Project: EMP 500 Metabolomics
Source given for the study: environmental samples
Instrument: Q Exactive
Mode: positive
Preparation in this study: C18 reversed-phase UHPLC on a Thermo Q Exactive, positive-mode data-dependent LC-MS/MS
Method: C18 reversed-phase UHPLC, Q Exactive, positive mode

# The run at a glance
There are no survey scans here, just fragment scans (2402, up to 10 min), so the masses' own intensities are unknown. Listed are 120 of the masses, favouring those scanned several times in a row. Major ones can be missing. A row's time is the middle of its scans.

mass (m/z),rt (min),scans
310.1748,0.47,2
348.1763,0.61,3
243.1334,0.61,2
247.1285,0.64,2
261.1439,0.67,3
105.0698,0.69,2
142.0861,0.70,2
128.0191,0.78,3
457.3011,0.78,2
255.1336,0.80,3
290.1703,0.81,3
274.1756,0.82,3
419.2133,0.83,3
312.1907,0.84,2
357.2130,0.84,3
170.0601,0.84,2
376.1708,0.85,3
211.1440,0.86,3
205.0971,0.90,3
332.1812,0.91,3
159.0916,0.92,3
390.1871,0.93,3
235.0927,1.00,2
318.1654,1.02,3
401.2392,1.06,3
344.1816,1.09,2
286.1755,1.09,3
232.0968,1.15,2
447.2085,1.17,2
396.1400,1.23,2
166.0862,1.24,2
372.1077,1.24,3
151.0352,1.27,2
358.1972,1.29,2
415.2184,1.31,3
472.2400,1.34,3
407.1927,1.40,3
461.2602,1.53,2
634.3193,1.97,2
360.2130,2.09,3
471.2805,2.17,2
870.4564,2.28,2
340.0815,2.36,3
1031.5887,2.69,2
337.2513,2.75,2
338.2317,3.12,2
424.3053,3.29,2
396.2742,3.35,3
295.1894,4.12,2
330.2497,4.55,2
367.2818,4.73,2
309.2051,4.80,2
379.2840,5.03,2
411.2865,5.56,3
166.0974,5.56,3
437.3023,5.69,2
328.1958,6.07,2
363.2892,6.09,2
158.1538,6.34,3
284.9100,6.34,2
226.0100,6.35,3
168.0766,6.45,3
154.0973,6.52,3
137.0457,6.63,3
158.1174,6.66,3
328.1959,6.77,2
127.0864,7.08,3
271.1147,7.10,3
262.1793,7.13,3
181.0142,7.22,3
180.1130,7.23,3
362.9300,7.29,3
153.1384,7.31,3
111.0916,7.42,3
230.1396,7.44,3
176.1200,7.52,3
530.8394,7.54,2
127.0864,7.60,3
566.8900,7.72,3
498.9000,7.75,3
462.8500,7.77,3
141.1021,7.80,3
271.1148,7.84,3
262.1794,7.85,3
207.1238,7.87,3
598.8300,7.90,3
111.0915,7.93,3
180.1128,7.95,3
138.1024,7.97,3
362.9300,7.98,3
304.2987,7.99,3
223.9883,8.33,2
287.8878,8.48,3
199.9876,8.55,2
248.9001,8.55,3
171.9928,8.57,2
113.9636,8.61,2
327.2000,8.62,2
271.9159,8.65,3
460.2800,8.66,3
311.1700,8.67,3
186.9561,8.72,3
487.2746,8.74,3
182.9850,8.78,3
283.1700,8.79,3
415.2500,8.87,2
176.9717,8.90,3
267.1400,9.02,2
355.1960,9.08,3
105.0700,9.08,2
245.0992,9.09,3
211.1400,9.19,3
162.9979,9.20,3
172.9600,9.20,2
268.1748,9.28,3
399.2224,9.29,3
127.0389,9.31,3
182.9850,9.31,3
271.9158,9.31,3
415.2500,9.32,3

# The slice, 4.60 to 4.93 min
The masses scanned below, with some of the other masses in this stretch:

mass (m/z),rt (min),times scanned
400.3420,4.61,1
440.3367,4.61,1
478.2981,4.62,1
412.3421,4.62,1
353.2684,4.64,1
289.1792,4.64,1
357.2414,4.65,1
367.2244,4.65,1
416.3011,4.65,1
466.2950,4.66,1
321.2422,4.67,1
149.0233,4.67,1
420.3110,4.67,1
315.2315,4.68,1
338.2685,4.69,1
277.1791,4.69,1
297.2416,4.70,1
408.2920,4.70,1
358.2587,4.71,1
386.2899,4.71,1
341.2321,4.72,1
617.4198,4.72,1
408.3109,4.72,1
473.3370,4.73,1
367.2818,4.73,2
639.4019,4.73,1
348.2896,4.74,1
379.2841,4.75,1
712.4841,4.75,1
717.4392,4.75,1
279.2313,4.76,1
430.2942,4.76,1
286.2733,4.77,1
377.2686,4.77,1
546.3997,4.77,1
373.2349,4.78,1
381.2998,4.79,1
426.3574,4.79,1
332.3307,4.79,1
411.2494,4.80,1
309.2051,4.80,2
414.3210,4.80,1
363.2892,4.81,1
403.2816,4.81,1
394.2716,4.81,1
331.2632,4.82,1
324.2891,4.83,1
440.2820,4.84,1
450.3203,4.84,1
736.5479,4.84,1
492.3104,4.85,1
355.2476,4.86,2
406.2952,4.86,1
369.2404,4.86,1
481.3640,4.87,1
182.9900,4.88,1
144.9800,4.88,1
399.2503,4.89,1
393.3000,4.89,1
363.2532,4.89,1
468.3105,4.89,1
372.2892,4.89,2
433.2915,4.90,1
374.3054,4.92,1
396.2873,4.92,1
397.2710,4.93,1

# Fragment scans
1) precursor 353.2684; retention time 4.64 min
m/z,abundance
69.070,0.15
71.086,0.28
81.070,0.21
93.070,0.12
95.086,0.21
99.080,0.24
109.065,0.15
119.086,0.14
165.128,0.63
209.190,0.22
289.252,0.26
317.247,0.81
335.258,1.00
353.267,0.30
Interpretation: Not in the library, but it fragments like FA 18:2;O offset by +56.0262 = +C3H4O. So [M+H]+ of C21H36O4. The link is tentative.
Peaks:
- 353.267 = precursor
- 335.258 = C21H35O3+ (loss of H2O)
- 317.247 = C21H33O2+ (loss of 2 H2O)
- 289.252 = C20H33O+ (loss of CH2O2 + H2O)
- 165.128 = C11H17O+ (loss of C10H20O3)
- 119.086 = C9H11+
- 99.080 = C6H11O+
- 95.086 = C7H11+
- 93.070 = C7H9+
- 81.070 = C6H9+
- 71.086 = C5H11+
- 69.070 = C5H9+

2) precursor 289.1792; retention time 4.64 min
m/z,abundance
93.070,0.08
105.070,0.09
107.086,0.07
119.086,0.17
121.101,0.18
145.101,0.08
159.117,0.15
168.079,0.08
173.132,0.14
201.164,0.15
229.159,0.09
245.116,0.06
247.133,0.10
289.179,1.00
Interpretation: Tentative composition C18H25O3+.
Peaks:
- 289.179 = precursor
- 247.133 = C15H19O3+ (loss of C3H6)
- 245.116 = C15H17O3+ (loss of C3H8)
- 229.159 = C16H21O+ (loss of C2H4O2)
- 201.164 = C15H21+ (loss of C3H4O3)
- 173.132 = C13H17+ (loss of C5H8O3)
- 168.079 = C9H12O3+•
- 159.117 = C12H15+ (loss of C6H10O3)
- 145.101 = C11H13+ (loss of C7H12O3)
- 121.101 = C9H13+ (loss of C9H12O3)
- 119.086 = C9H11+ (loss of C9H14O3)
- 107.086 = C8H11+ (loss of C10H14O3)
- 105.070 = C8H9+ (loss of C10H16O3)
- 93.070 = C7H9+ (loss of C11H16O3)

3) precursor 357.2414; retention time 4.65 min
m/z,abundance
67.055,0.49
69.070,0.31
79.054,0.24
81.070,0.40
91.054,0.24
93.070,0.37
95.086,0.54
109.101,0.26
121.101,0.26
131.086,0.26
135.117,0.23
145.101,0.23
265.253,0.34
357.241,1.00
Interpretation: Tentative composition C23H33O3+.
Peaks:
- 357.241 = precursor
- 145.101 = C11H13+
- 135.117 = C10H15+
- 131.086 = C10H11+
- 121.101 = C9H13+
- 109.101 = C8H13+
- 95.086 = C7H11+
- 93.070 = C7H9+
- 91.054 = C7H7+
- 81.070 = C6H9+
- 79.054 = C6H7+
- 69.070 = C5H9+
- 67.055 = C5H7+

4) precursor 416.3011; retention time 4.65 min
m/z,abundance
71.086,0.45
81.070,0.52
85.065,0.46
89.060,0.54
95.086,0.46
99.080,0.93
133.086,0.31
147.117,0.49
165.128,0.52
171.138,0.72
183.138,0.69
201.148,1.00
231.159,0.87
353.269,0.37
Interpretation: The ion is C22H42NO6+.
Peaks:
- 353.269 = C21H37O4+ (loss of CH5NO2)
- 231.159 = C12H23O4+ (loss of C10H19NO2)
- 201.148 = C11H21O3+
- 183.138 = C11H19O2+
- 171.138 = C10H19O2+
- 165.128 = C11H17O+
- 147.117 = C11H15+
- 99.080 = C6H11O+
- 95.086 = C7H11+
- 85.065 = C5H9O+
- 81.070 = C6H9+
- 71.086 = C5H11+

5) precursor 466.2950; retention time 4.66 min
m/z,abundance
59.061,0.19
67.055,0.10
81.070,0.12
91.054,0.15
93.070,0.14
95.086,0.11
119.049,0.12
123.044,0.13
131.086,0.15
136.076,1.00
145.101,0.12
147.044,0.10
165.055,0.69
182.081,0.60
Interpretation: C29H39NO4, seen as [M+H]+: FA 20:5 amide of tyrosine.
Peaks:
- 182.081 = C9H12NO3+
- 165.055 = C9H9O3+
- 147.044 = C9H7O2+
- 145.101 = C11H13+
- 136.076 = C8H10NO+
- 131.086 = C10H11+
- 123.044 = C7H7O2+
- 119.049 = C8H7O+
- 95.086 = C7H11+
- 93.070 = C7H9+
- 91.054 = C7H7+
- 81.070 = C6H9+

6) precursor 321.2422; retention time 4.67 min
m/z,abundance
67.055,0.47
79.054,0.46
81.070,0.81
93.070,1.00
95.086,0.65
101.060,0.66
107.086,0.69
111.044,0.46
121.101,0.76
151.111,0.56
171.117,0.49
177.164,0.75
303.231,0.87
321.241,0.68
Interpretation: Ion C20H33O3+, likely [M+H]+ of C20H32O3; structure open.
Peaks:
- 321.241 = precursor
- 303.231 = C20H31O2+ (loss of H2O)
- 177.164 = C13H21+ (loss of C7H12O3)
- 171.117 = C13H15+
- 151.111 = C10H15O+ (loss of C10H18O2)
- 121.101 = C9H13+
- 111.044 = C6H7O2+
- 107.086 = C8H11+
- 101.060 = C5H9O2+
- 95.086 = C7H11+
- 93.070 = C7H9+
- 81.070 = C6H9+
- 79.054 = C6H7+
- 67.055 = C5H7+

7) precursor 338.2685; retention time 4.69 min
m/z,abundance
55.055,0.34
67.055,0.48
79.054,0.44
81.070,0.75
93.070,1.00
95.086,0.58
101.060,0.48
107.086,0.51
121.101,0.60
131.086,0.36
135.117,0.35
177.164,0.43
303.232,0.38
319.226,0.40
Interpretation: Appears at about the same time as scan 6, and the two masses fit one molecule, C20H32O3, as [M+H]+ there and [M+NH4]+ here. A weak lead: FA 20:4;O, C20H32O3, [M+NH4]+.
Peaks:
- 303.232 = C20H31O2+ (loss of H2O + NH3)
- 177.164 = C13H21+ (loss of C7H15NO3)
- 135.117 = C10H15+
- 131.086 = C10H11+
- 121.101 = C9H13+
- 107.086 = C8H11+
- 101.060 = C5H9O2+
- 95.086 = C7H11+
- 93.070 = C7H9+
- 81.070 = C6H9+
- 79.054 = C6H7+
- 67.055 = C5H7+
- 55.055 = C4H7+

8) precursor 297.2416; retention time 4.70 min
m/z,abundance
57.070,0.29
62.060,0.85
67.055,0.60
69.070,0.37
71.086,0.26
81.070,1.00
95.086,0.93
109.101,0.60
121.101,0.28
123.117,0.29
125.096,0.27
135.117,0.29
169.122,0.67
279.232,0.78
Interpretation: The ion is C18H33O3+.
Peaks:
- 279.232 = C18H31O2+ (loss of H2O)
- 169.122 = C10H17O2+ (loss of C8H16O)
- 135.117 = C10H15+ (loss of C8H18O3)
- 125.096 = C8H13O+ (loss of C10H20O2)
- 123.117 = C9H15+ (loss of C9H18O3)
- 121.101 = C9H13+ (loss of C9H20O3)
- 109.101 = C8H13+ (loss of C10H20O3)
- 95.086 = C7H11+
- 81.070 = C6H9+
- 71.086 = C5H11+
- 69.070 = C5H9+
- 67.055 = C5H7+
- 57.070 = C4H9+

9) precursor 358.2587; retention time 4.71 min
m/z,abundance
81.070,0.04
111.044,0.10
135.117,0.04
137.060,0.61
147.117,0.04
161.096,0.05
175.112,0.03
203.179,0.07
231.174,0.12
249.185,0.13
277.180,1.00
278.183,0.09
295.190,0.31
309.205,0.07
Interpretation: Tentatively COC(=O)CCCCCCCCCCC1(OC)OC(=O)C(C)=C1C or a related isomer (C19H32O5, [M+NH4]+).
Candidates for C19H32O5 [M+NH4]+, with the chance of each:
- COC(=O)CCCCCCCCCCC1(OC)OC(=O)C(C)=C1C: 0.46
- COC1(OC)CC(=O)C(CCCCCCCCCCO)=C(C)C1=O: 0.04
- none of these: 0.50
Peaks:
- 309.205 = C18H29O4+
- 295.190 = C17H27O4+
- 277.180 = C17H25O3+
- 249.185 = C16H25O2+
- 231.174 = C16H23O+
- 161.096 = C11H13O+
- 147.117 = C11H15+
- 137.060 = C8H9O2+
- 111.044 = C6H7O2+

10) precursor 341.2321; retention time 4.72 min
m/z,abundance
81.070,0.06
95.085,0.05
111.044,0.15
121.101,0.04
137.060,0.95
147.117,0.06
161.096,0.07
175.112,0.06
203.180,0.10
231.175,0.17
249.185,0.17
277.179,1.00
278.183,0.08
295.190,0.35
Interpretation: Elutes with scan 9, and the two masses fit one molecule, C19H32O5, as [M+NH4]+ there and [M+H]+ here. That would make the ion C19H33O5+.
Candidates for C19H32O5 [M+H]+, with the chance of each:
- COC(=O)CCCCCCCCCCC1(OC)OC(=O)C(C)=C1C: 0.26
- CCOC(=O)CCCCCCCCCCC1(O)OC(=O)C(C)=C1C (in silico): 0.03
- none of these: 0.71
Peaks:
- 295.190 = C17H27O4+ (loss of C2H6O)
- 277.179 = C17H25O3+
- 249.185 = C16H25O2+ (loss of C3H8O3)
- 231.175 = C16H23O+
- 203.180 = C15H23+ (loss of C4H10O5)
- 175.112 = C12H15O+
- 161.096 = C11H13O+
- 147.117 = C11H15+ (loss of C8H18O5)
- 137.060 = C8H9O2+
- 121.101 = C9H13+
- 111.044 = C6H7O2+
- 95.085 = C7H11+
- 81.070 = C6H9+

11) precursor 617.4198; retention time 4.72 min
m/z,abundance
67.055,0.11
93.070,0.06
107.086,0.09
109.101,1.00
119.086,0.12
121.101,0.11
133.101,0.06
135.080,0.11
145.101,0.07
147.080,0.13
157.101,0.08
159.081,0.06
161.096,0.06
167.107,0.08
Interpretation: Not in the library, but it fragments like Fucoxanthin (CC(=O)OC1CC(C)(C)C(=C=CC(C)=CC=CC(C)=CC=CC=C(C)C=CC=C(C)C(=O)CC23OC2(C)CC(O)CC3(C)C)C(C)(O)C1) offset by -42.0106 = -C2H2O. Formula C40H56O5, [M+H]+. Likely change: an acetyl group removed. The formula is firmer than the structure.
Peaks:
- 161.096 = C11H13O+
- 159.081 = C11H11O+
- 157.101 = C12H13+
- 147.080 = C10H11O+
- 145.101 = C11H13+
- 135.080 = C9H11O+
- 133.101 = C10H13+
- 121.101 = C9H13+
- 119.086 = C9H11+
- 109.101 = C8H13+
- 107.086 = C8H11+
- 93.070 = C7H9+
- 67.055 = C5H7+

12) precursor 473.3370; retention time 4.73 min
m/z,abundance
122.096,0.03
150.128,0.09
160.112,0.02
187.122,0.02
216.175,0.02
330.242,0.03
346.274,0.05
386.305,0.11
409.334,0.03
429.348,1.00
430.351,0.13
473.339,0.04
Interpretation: Tentative composition C31H46NaO2+. Another ion of the same compound would help confirm this.

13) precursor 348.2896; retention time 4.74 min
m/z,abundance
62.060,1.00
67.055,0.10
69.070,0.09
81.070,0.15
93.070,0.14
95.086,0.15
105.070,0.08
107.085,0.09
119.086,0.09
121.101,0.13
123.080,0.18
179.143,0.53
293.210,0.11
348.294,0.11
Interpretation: NAE 20:4, C22H37NO2, [M+H]+; N-acylethanolamine by its class-specific fragments.
Peaks:
- 348.294 = precursor
- 179.143 = C12H19O+ (loss of C10H19NO)
- 123.080 = C8H11O+
- 121.101 = C9H13+
- 119.086 = C9H11+
- 107.085 = C8H11+
- 105.070 = C8H9+
- 95.086 = C7H11+
- 93.070 = C7H9+
- 81.070 = C6H9+
- 69.070 = C5H9+
- 67.055 = C5H7+
- 62.060 = C2H8NO+

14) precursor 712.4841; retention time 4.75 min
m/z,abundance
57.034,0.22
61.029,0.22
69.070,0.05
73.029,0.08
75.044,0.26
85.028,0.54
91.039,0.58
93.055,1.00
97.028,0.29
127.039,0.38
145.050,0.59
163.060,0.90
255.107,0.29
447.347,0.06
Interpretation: Ion C35H70NO13+, likely [M+NH4]+ of C35H66O13; structure open.
Peaks:
- 255.107 = C9H19O8+
- 163.060 = C6H11O5+
- 145.050 = C6H9O4+
- 127.039 = C6H7O3+
- 97.028 = C5H5O2+
- 93.055 = C3H9O3+
- 91.039 = C3H7O3+
- 85.028 = C4H5O2+
- 75.044 = C3H7O2+
- 73.029 = C3H5O2+
- 69.070 = C5H9+
- 61.029 = C2H5O2+
- 57.034 = C3H5O+

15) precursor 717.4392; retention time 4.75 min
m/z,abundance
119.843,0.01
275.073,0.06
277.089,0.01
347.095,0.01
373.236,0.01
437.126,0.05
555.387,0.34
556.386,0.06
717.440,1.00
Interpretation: Comes out with scan 14, and the two masses fit one molecule, C35H66O13, as [M+NH4]+ there and [M+Na]+ here. That would make the ion C35H66NaO13+.
Candidates for C35H66O13 [M+Na]+, with the chance of each:
- methyl 13-sophorosyloxydocosanoate, CCCCCCCCCC(CCCCCCCCCCCC(=O)OC)OC1OC(CO)C(O)C(O)C1OC1OC(CO)C(O)C(O)C1O: 0.11
- CC(=CCOCC(O)COC1OC(COC2OC(CO)C(O)C(O)C2O)C(O)C(O)C1O)CCCC(C)CCCC(C)CCCC(C)C: 0.04
- none of these: 0.85
Peaks:
- 717.440 = precursor
- 555.387 = C29H56NaO8+ (loss of C6H10O5)
- 437.126 = C15H26NaO13+
- 347.095 = C12H20NaO10+
- 275.073 = C9H16NaO8+

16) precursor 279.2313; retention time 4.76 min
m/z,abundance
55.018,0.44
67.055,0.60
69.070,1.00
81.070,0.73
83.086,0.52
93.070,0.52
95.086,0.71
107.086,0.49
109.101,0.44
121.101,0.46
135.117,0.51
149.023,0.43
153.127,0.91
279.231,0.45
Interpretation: The ion is C18H31O2+. Class: Fatty Acyls.
Peaks:
- 279.231 = precursor
- 153.127 = C10H17O+ (loss of C8H14O)
- 135.117 = C10H15+ (loss of C8H16O2)
- 121.101 = C9H13+ (loss of C9H18O2)
- 109.101 = C8H13+ (loss of C10H18O2)
- 107.086 = C8H11+ (loss of C10H20O2)
- 95.086 = C7H11+ (loss of C11H20O2)
- 93.070 = C7H9+ (loss of C11H22O2)
- 83.086 = C6H11+ (loss of C12H20O2)
- 81.070 = C6H9+ (loss of C12H22O2)
- 69.070 = C5H9+
- 67.055 = C5H7+
- 55.018 = C3H3O+

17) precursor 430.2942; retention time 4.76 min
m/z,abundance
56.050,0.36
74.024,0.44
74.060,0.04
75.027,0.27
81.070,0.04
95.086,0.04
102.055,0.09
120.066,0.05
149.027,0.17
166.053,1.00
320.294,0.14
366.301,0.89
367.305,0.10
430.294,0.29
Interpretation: By mass alone: 102.055 C4H8NO2+, 74.024 C2H4NO2+, 56.050 C3H6N+.

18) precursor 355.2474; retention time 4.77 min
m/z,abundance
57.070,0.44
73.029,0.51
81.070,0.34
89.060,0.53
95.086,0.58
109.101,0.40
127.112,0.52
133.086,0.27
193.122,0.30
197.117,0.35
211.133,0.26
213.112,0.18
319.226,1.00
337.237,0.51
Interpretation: The ion is C20H35O5+.
Peaks:
- 337.237 = C20H33O4+ (loss of H2O)
- 319.226 = C20H31O3+ (loss of 2 H2O)
- 213.112 = C11H17O4+ (loss of C9H18O)
- 211.133 = C12H19O3+ (loss of C8H16O2)
- 197.117 = C11H17O3+ (loss of C9H18O2)
- 193.122 = C12H17O2+ (loss of C8H18O3)
- 127.112 = C8H15O+
- 109.101 = C8H13+
- 95.086 = C7H11+
- 81.070 = C6H9+
- 73.029 = C3H5O2+
- 57.070 = C4H9+

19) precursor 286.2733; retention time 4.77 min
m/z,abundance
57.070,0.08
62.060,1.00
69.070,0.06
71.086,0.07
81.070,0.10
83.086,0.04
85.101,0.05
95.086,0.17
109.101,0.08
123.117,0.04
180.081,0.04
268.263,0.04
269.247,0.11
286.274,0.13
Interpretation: Fragments are those of a N-acylethanolamine. Mass fits NAE 15:0, C17H35NO2, as [M+H]+. Branching and the place of the chain on the backbone are not determined.
Peaks:
- 286.274 = precursor
- 269.247 = C17H33O2+ (loss of NH3)
- 268.263 = C17H34NO+ (loss of H2O)
- 123.117 = C9H15+
- 109.101 = C8H13+
- 95.086 = C7H11+
- 85.101 = C6H13+
- 83.086 = C6H11+
- 81.070 = C6H9+
- 71.086 = C5H11+
- 69.070 = C5H9+
- 62.060 = C2H8NO+
- 57.070 = C4H9+

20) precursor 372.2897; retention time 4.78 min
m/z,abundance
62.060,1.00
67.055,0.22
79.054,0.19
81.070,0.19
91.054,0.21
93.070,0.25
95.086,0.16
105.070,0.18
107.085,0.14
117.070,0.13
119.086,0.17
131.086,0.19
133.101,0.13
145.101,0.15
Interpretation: [M+H]+ of NAE 22:6, C24H37NO2 (rule-based lipid annotation). The chain is known only by its carbons and double bonds.
Peaks:
- 145.101 = C11H13+
- 133.101 = C10H13+
- 131.086 = C10H11+
- 119.086 = C9H11+
- 117.070 = C9H9+
- 107.085 = C8H11+
- 105.070 = C8H9+
- 95.086 = C7H11+
- 93.070 = C7H9+
- 91.054 = C7H7+
- 81.070 = C6H9+
- 79.054 = C6H7+
- 67.055 = C5H7+
- 62.060 = C2H8NO+

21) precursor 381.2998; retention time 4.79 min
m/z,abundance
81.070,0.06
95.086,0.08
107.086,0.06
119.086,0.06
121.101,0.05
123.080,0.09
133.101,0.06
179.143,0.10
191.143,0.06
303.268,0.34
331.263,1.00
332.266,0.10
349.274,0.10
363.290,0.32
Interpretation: The ion is C23H41O4+.
Peaks:
- 363.290 = C23H39O3+ (loss of H2O)
- 349.274 = C22H37O3+ (loss of CH4O)
- 331.263 = C22H35O2+
- 303.268 = C21H35O+ (loss of C2H6O3)
- 191.143 = C13H19O+ (loss of C10H22O3)
- 179.143 = C12H19O+
- 133.101 = C10H13+
- 123.080 = C8H11O+
- 121.101 = C9H13+
- 119.086 = C9H11+
- 107.086 = C8H11+
- 95.086 = C7H11+
- 81.070 = C6H9+

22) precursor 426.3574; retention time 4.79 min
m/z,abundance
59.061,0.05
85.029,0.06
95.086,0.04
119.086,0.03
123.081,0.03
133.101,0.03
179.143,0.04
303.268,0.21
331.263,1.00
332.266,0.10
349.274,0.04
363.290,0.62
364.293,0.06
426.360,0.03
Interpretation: Ion C25H48NO4+, likely [M+NH4]+ of C25H44O4; structure open.
Peaks:
- 426.360 = precursor
- 363.290 = C23H39O3+
- 331.263 = C22H35O2+
- 85.029 = C4H5O2+

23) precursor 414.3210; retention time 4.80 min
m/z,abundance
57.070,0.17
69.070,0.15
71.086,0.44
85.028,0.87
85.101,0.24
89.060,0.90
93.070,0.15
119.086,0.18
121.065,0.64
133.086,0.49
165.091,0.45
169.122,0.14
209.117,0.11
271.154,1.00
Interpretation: [M+H]+ of CAR 16:1;O, C23H43NO5 (rule-based lipid annotation). Only the carbons, unsaturation and extra oxygens of the chain are known.
Peaks:
- 271.154 = C14H23O5+ (loss of C9H21N)
- 209.117 = C12H17O3+
- 169.122 = C10H17O2+
- 165.091 = C10H13O2+
- 121.065 = C8H9O+
- 119.086 = C9H11+
- 93.070 = C7H9+
- 85.101 = C6H13+
- 85.028 = C4H5O2+
- 71.086 = C5H11+
- 69.070 = C5H9+
- 57.070 = C4H9+

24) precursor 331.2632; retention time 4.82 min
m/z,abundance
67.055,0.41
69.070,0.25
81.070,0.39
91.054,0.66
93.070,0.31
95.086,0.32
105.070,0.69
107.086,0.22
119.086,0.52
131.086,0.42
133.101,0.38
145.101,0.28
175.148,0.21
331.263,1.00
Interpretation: The ion is C22H35O2+. Class: Fatty Acyls.
Peaks:
- 331.263 = precursor
- 175.148 = C13H19+ (loss of C9H16O2)
- 145.101 = C11H13+ (loss of C11H22O2)
- 133.101 = C10H13+ (loss of C12H22O2)
- 131.086 = C10H11+
- 119.086 = C9H11+
- 107.086 = C8H11+
- 105.070 = C8H9+
- 95.086 = C7H11+
- 93.070 = C7H9+
- 91.054 = C7H7+
- 81.070 = C6H9+
- 69.070 = C5H9+
- 67.055 = C5H7+

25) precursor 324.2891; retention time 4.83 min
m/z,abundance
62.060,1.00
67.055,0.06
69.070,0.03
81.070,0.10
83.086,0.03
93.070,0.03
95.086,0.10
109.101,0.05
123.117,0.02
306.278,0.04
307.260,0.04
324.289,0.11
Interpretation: [M+H]+ of NAE 18:2, C20H37NO2.
Peaks:
- 324.289 = precursor
- 109.101 = C8H13+
- 95.086 = C7H11+
- 81.070 = C6H9+
- 67.055 = C5H7+
- 62.060 = C2H8NO+

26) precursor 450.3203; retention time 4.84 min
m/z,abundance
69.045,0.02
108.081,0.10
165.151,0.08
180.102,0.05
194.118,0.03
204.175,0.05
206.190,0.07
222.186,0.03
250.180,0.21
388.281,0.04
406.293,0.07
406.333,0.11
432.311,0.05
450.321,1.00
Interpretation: Tentative composition C26H44NO5+.
Peaks:
- 450.321 = precursor
- 432.311 = C26H42NO4+ (loss of H2O)
- 406.333 = C25H44NO3+ (loss of CO2)
- 406.293 = C24H40NO4+ (loss of C2H4O)
- 250.180 = C15H24NO2+
- 222.186 = C14H24NO+
- 206.190 = C14H24N+
- 204.175 = C14H22N+
- 194.118 = C11H16NO2+
- 180.102 = C10H14NO2+
- 108.081 = C7H10N+

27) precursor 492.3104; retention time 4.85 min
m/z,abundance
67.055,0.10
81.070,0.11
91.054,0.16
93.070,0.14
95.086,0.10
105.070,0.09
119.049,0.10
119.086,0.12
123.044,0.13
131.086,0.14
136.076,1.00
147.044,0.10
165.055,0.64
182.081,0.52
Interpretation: FA 22:6 amide of tyrosine, C31H41NO4, [M+H]+ (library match). The chain is known only by its carbons and double bonds.
Peaks:
- 182.081 = C9H12NO3+
- 165.055 = C9H9O3+
- 147.044 = C9H7O2+
- 136.076 = C8H10NO+
- 131.086 = C10H11+
- 123.044 = C7H7O2+
- 119.086 = C9H11+
- 119.049 = C8H7O+
- 105.070 = C8H9+
- 95.086 = C7H11+
- 93.070 = C7H9+
- 91.054 = C7H7+
- 81.070 = C6H9+

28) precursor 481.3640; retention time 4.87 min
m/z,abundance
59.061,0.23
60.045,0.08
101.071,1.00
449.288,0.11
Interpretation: By mass alone: 101.071 C4H9N2O+, 60.045 C2H6NO+, 59.061 C2H7N2+. Candidate ion formulas, none certain: C27H49N2O5+, score 0.21.

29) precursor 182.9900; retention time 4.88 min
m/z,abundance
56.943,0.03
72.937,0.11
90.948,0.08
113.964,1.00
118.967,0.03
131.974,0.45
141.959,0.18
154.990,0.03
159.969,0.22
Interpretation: Reads as inorganic or metal-containing ion.

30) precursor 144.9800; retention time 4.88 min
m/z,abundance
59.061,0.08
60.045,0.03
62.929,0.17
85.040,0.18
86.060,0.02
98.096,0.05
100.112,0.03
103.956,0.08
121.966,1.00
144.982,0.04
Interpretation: No annotation.

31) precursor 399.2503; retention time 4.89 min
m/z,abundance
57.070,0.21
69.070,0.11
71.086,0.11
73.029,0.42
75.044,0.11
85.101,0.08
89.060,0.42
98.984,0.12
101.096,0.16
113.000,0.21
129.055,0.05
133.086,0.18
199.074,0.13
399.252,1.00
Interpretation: Tentative composition C25H35O4+. A better scan would help confirm this.
Peaks:
- 399.252 = precursor
- 129.055 = C6H9O3+
- 101.096 = C6H13O+
- 85.101 = C6H13+
- 75.044 = C3H7O2+
- 73.029 = C3H5O2+
- 71.086 = C5H11+
- 69.070 = C5H9+
- 57.070 = C4H9+

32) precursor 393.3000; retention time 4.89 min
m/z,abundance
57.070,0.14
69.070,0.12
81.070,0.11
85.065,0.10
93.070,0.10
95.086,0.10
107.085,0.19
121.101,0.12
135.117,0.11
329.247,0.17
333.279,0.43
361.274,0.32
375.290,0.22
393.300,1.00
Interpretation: The ion is C24H41O4+.
Peaks:
- 393.300 = precursor
- 375.290 = C24H39O3+ (loss of H2O)
- 361.274 = C23H37O3+ (loss of CH4O)
- 333.279 = C22H37O2+ (loss of C2H4O2)
- 329.247 = C22H33O2+
- 135.117 = C10H15+
- 121.101 = C9H13+
- 107.085 = C8H11+
- 95.086 = C7H11+
- 93.070 = C7H9+
- 85.065 = C5H9O+
- 81.070 = C6H9+
- 69.070 = C5H9+
- 57.070 = C4H9+

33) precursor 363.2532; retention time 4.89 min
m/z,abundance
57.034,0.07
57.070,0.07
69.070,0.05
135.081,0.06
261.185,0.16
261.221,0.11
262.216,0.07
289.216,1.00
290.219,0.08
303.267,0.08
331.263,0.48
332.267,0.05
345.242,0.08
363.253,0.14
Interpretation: The ion is C22H35O4+.
Peaks:
- 363.253 = precursor
- 345.242 = C22H33O3+ (loss of H2O)
- 289.216 = C19H29O2+ (loss of C3H6O2)
- 261.221 = C18H29O+ (loss of C4H6O3)
- 261.185 = C17H25O2+ (loss of C5H10O2)
- 135.081 = C9H11O+
- 69.070 = C5H9+
- 57.070 = C4H9+
- 57.034 = C3H5O+

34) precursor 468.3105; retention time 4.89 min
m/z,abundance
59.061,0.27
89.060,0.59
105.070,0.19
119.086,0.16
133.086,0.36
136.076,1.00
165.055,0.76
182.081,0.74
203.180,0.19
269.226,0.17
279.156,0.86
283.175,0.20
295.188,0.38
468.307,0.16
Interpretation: A weak lead: FA 20:4 amide of tyrosine, C29H41NO4, [M+H]+.
Peaks:
- 468.307 = precursor
- 269.226 = C20H29+ (loss of C9H13NO4)
- 203.180 = C15H23+
- 182.081 = C9H12NO3+
- 165.055 = C9H9O3+
- 136.076 = C8H10NO+
- 119.086 = C9H11+
- 105.070 = C8H9+

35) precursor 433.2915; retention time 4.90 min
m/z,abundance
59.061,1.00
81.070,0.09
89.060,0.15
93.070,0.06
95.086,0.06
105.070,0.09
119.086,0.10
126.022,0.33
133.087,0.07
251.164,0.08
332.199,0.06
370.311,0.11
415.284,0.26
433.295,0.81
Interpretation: By mass alone: 133.087 C6H13O3+, 119.086 C9H11+, 105.070 C8H9+, 95.086 C7H11+, 93.070 C7H9+, 89.060 C4H9O2+, 81.070 C6H9+, 59.061 C2H7N2+. Possible markers: 89.060 (polyethylene glycol unit). Candidate ion formulas, none certain: C22H37N6O3+, score 0.13.

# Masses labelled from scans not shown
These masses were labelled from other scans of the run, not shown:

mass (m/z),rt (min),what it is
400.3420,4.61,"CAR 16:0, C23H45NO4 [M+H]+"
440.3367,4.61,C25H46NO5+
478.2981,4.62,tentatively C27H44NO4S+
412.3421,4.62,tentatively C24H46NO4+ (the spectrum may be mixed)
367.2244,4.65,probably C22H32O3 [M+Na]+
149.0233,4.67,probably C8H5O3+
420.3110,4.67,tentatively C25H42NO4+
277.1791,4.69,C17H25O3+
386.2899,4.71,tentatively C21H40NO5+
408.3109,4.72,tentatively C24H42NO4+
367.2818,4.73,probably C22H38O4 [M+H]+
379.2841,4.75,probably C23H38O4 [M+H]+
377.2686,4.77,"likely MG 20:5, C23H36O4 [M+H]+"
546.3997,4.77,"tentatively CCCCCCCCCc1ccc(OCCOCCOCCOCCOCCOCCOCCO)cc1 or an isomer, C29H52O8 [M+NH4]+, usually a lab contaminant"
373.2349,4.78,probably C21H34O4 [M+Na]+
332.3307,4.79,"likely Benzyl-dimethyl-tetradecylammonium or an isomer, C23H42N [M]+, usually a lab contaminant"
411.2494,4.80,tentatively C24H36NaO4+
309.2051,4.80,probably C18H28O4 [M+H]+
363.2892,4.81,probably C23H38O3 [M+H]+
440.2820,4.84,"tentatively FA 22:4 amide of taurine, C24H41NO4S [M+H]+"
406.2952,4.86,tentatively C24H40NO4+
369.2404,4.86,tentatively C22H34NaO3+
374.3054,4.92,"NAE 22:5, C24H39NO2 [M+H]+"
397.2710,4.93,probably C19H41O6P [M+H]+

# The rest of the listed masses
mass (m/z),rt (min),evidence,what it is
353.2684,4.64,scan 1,probably C21H36O4 [M+H]+
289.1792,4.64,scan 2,tentatively C18H25O3+
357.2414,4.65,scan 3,tentatively C23H33O3+
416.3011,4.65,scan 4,C22H42NO6+
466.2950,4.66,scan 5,"putatively FA 20:5 amide of tyrosine, C29H39NO4 [M+H]+"
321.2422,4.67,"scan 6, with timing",probably [M+H]+ of the molecule that gives 338.2685 (tentatively FA 20:4;O)
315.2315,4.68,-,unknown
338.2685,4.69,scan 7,"tentatively FA 20:4;O, C20H32O3 [M+NH4]+"
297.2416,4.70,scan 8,C18H33O3+
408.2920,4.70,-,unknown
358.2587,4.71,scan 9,"tentatively COC(=O)CCCCCCCCCCC1(OC)OC(=O)C(C)=C1C or an isomer, C19H32O5 [M+NH4]+"
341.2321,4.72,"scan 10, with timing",probably [M+H]+ of the molecule that gives 358.2587 (tentatively COC(=O)CCCCCCCCCCC1(OC)OC(=O)C(C)=C1C or an isomer)
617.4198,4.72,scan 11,probably C40H56O5 [M+H]+
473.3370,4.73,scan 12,tentatively C31H46NaO2+
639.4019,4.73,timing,probably [M+Na]+ of the molecule that gives 617.4198 (C40H56O5)
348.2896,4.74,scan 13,"NAE 20:4, C22H37NO2 [M+H]+"
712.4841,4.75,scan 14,probably C35H66O13 [M+NH4]+
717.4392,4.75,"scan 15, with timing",probably [M+Na]+ of the molecule that gives 712.4841 (C35H66O13)
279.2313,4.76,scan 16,C18H31O2+
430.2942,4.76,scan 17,unknown
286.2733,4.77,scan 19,"NAE 15:0, C17H35NO2 [M+H]+"
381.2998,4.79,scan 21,C23H41O4+
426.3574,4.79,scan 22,probably C25H44O4 [M+NH4]+
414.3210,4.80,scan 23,"CAR 16:1;O, C23H43NO5 [M+H]+"
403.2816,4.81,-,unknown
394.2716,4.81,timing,probably [M+Na]+ of the molecule that gives 372.2892 (NAE 22:6)
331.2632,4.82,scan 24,C22H35O2+
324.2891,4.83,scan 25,"NAE 18:2, C20H37NO2 [M+H]+"
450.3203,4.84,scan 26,tentatively C26H44NO5+
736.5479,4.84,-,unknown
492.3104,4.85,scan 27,"putatively FA 22:6 amide of tyrosine, C31H41NO4 [M+H]+"
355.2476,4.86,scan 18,C20H35O5+
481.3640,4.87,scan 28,unknown
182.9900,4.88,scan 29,probably an inorganic or metal-containing ion
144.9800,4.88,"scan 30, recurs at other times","unknown (perhaps background, or a peak's tail)"
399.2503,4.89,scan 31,tentatively C25H35O4+
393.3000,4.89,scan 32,C24H41O4+
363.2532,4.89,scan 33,C22H35O4+
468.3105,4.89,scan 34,"tentatively FA 20:4 amide of tyrosine, C29H41NO4 [M+H]+"
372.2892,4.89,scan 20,"NAE 22:6, C24H37NO2 [M+H]+"
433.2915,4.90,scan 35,unknown
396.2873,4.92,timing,probably [M+Na]+ of the molecule that gives 374.3054 (NAE 22:5)

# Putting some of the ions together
- At 4.69 min, 2 masses probably come from one molecule, tentatively FA 20:4;O (C20H32O3): 338.2685 [M+NH4]+ and 321.2422 [M+H]+.
- At 4.71 min, 2 masses probably come from one molecule, tentatively COC(=O)CCCCCCCCCCC1(OC)OC(=O)C(C)=C1C or an isomer (C19H32O5): 358.2587 [M+NH4]+ and 341.2321 [M+H]+.
- At 4.72 min, 2 masses probably come from one molecule, C40H56O5: 617.4198 [M+H]+ and 639.4019 [M+Na]+.
- At 4.75 min, 2 masses probably come from one molecule, C35H66O13: 712.4841 [M+NH4]+ and 717.4392 [M+Na]+.
- At 4.89 min, 2 masses probably come from one molecule, NAE 22:6 (C24H37NO2): 372.2892 [M+H]+ and 394.2716 [M+Na]+.
- At 4.92 min, 2 masses probably come from one molecule, NAE 22:5 (C24H39NO2): 374.3054 [M+H]+ and 396.2873 [M+Na]+.